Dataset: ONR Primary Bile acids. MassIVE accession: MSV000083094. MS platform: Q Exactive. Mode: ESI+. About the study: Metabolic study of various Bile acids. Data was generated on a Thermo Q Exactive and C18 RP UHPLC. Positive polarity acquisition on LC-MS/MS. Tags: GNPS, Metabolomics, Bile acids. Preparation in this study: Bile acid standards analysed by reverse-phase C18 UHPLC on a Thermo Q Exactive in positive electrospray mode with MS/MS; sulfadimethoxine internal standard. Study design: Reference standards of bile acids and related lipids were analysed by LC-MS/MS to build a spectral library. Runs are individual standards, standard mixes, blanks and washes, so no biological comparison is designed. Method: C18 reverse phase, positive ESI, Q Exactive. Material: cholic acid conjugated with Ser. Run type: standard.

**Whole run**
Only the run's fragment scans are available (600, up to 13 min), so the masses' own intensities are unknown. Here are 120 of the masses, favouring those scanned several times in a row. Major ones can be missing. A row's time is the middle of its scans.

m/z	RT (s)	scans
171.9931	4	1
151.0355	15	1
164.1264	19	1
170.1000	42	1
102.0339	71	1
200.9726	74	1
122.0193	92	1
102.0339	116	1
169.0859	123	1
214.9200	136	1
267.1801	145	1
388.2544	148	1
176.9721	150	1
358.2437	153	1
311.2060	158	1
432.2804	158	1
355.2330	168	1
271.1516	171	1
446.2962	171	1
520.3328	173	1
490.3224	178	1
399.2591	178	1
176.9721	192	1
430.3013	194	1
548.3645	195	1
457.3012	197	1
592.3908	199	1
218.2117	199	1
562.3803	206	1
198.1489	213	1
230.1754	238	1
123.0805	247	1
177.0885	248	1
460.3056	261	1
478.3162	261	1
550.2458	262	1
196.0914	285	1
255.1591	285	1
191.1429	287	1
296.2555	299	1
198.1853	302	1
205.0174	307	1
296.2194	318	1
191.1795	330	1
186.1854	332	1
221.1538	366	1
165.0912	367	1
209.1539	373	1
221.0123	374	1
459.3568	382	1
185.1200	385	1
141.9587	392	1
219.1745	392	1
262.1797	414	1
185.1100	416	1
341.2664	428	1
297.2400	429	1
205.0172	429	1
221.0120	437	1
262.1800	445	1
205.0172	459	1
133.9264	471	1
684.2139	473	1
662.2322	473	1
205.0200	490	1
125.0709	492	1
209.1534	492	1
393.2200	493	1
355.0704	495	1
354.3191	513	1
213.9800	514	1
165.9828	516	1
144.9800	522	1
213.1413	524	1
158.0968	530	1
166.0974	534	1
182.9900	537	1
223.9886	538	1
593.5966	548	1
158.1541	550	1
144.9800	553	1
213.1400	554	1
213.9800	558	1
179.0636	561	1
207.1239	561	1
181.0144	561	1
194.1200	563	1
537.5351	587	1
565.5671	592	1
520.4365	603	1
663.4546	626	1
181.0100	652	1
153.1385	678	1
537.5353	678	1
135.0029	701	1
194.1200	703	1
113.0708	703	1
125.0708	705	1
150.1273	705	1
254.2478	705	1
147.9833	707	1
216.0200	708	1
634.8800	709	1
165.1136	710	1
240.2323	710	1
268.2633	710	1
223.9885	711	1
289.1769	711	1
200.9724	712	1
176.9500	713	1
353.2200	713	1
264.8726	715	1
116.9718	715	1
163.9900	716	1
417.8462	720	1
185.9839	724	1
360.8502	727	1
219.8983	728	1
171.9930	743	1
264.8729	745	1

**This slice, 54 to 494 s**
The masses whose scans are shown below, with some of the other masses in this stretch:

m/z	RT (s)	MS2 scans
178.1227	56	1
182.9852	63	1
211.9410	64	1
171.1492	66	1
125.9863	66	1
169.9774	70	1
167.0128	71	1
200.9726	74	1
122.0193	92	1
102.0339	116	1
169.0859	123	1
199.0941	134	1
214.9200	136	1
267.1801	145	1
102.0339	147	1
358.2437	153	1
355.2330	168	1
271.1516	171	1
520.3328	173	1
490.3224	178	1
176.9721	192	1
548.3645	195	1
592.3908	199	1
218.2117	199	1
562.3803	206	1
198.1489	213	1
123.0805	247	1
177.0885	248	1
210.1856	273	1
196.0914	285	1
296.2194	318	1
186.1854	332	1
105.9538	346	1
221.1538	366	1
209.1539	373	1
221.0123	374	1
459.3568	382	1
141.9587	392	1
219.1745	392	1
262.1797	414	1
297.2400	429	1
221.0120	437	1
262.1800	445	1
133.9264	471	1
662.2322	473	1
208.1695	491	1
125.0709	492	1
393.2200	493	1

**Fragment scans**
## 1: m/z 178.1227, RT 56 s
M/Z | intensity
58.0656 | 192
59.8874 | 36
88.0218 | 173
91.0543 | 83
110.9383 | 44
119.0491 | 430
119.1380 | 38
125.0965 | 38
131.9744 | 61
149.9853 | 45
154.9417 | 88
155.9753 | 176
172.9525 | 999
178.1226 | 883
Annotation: Losses from the precursor: C3H9N to 119.0491. Ion formula probably C11H16NO+.

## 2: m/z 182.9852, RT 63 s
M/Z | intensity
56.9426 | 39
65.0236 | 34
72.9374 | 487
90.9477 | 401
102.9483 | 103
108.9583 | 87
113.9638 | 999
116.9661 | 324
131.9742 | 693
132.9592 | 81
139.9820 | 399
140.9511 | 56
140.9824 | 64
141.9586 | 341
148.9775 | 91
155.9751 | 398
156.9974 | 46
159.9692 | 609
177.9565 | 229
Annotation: Reads as inorganic or metal-containing ion. Confidence 0.80.

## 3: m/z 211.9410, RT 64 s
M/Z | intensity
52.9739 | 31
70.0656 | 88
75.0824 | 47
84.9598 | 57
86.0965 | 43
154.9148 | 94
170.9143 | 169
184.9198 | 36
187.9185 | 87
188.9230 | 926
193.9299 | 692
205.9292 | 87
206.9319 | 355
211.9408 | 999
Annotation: Reads as inorganic or metal-containing ion. Confidence 0.80.

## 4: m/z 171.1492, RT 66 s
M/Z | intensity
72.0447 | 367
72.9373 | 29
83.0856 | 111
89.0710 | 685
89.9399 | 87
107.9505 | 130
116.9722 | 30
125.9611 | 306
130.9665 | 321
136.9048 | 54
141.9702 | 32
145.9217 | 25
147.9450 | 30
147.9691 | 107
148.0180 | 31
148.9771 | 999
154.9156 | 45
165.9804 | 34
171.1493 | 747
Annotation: Ion formula probably C9H19N2O+.

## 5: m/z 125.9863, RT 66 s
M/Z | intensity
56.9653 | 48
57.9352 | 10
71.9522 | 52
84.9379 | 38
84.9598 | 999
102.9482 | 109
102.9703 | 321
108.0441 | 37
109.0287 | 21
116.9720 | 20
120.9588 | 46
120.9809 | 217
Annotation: Reads as inorganic or metal-containing ion. Confidence 0.80.

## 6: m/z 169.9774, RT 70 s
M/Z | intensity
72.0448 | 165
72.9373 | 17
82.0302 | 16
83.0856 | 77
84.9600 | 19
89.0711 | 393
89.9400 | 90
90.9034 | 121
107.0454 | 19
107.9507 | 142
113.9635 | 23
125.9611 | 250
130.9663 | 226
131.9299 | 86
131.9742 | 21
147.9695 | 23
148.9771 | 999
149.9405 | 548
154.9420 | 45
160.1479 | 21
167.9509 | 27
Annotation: Reads as inorganic or metal-containing ion. Confidence 0.80.

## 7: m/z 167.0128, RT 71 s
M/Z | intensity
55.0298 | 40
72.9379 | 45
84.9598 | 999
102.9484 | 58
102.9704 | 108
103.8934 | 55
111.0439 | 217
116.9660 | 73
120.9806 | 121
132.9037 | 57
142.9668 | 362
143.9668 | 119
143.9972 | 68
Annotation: Likely calcium adduct ion: CaC5H7N2O2+. Confidence 0.71.

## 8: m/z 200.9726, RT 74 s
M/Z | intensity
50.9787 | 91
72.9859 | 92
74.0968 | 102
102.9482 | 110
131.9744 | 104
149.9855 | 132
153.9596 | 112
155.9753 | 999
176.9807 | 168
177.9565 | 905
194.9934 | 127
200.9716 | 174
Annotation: Reads as inorganic or metal-containing ion. Confidence 0.80.

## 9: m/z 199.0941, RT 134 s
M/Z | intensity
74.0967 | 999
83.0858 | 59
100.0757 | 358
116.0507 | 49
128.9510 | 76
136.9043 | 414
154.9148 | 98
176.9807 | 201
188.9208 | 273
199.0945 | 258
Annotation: No annotation.

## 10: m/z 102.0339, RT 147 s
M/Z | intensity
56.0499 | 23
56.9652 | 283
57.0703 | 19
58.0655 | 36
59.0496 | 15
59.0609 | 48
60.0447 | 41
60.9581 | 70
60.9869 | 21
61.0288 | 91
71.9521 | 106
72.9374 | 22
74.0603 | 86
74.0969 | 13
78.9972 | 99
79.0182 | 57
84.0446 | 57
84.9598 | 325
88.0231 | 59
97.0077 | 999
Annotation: No annotation.

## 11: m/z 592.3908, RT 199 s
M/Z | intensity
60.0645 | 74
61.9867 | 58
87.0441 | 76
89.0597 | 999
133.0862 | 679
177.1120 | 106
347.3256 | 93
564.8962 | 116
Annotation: Likely formula C26H54O13 ([M+NH4]+, ion C26H58NO13+). Confidence 0.74. Likely class: Organooxygen compounds.

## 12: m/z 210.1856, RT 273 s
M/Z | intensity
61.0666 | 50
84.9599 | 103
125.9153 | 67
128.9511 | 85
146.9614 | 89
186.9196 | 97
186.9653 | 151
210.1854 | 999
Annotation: Ion formula probably C13H24NO+. This ion alone may not settle the call.

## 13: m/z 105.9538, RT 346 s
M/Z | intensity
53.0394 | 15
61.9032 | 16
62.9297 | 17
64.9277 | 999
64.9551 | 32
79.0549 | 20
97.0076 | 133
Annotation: Reads as inorganic or metal-containing ion. Confidence 0.80.

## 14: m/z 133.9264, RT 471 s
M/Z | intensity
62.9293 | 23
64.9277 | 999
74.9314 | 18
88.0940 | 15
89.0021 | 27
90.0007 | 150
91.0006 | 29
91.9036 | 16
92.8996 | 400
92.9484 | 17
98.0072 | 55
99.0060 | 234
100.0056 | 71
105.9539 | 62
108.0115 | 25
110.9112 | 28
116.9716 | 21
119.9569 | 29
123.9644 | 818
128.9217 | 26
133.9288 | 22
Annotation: Reads as inorganic or metal-containing ion. Confidence 0.80.

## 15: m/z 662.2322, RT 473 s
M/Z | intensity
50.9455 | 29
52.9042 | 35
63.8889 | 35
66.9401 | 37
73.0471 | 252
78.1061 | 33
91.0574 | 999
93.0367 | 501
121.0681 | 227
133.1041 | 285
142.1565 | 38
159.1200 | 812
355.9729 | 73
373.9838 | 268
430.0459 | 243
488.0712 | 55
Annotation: Formula candidates: C25H44NO17S+ 0.10.

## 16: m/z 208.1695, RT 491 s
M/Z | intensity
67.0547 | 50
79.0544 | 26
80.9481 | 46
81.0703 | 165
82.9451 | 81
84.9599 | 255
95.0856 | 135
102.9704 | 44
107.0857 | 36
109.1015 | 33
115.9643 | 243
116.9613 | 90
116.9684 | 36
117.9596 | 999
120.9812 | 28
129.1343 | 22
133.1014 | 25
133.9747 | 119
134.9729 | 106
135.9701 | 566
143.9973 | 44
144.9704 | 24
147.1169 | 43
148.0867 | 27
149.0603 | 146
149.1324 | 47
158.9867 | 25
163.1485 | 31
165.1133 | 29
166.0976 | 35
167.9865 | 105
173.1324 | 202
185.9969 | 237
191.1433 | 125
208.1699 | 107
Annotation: Losses from the precursor: NH3 to 191.1433, H2O + NH3 to 173.1324. The ion is C13H22NO+. This ion alone may not settle the call. Much of the strong signal is not assigned to this ion.

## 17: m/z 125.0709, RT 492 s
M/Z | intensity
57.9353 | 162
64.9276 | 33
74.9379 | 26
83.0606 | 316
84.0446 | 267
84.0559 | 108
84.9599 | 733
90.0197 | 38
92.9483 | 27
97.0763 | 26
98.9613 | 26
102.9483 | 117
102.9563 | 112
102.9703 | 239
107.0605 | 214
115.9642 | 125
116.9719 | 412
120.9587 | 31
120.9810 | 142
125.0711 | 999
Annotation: Losses from the precursor: H2O to 107.0605, C2H2O to 83.0606. Ion formula probably C6H9N2O+.

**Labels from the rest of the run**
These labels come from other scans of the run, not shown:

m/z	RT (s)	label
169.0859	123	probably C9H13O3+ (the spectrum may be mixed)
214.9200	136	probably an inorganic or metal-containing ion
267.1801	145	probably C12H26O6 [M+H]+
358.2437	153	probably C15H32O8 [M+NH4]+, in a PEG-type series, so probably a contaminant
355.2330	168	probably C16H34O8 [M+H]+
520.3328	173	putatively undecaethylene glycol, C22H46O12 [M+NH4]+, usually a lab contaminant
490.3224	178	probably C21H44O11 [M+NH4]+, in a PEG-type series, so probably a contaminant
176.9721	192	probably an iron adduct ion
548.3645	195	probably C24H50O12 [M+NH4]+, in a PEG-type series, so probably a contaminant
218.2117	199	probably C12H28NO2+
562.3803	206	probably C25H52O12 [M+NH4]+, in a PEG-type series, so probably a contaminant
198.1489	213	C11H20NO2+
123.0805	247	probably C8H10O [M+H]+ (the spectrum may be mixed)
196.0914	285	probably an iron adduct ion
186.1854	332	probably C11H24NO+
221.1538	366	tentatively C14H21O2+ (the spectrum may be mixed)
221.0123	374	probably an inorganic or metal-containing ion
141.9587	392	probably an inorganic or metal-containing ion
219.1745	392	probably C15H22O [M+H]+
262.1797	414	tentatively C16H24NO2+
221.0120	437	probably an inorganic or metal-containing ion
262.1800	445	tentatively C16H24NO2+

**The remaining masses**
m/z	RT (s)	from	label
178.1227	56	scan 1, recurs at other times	tentatively C11H16NO+ (perhaps background, or a peak's tail)
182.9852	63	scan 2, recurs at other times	probably an inorganic or metal-containing ion (perhaps background, or a peak's tail)
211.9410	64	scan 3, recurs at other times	probably an inorganic or metal-containing ion (perhaps background, or a peak's tail)
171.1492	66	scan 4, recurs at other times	tentatively C9H19N2O+ (perhaps background, or a peak's tail)
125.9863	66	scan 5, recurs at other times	probably an inorganic or metal-containing ion (perhaps background, or a peak's tail)
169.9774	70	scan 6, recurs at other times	probably an inorganic or metal-containing ion (perhaps background, or a peak's tail)
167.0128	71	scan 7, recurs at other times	probably a calcium adduct ion (perhaps background, or a peak's tail)
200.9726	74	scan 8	probably an inorganic or metal-containing ion
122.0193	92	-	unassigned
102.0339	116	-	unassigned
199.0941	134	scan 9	unassigned
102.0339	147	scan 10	unassigned
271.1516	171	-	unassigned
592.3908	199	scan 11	probably C26H54O13 [M+NH4]+, in a PEG-type series, so probably a contaminant
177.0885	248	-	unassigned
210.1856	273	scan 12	tentatively C13H24NO+
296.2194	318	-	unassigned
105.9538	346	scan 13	probably an inorganic or metal-containing ion
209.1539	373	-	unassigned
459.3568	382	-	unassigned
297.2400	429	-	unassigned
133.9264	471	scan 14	probably an inorganic or metal-containing ion
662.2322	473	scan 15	unassigned
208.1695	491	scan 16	probably C13H22NO+ (the spectrum may be mixed)
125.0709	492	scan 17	tentatively C6H9N2O+
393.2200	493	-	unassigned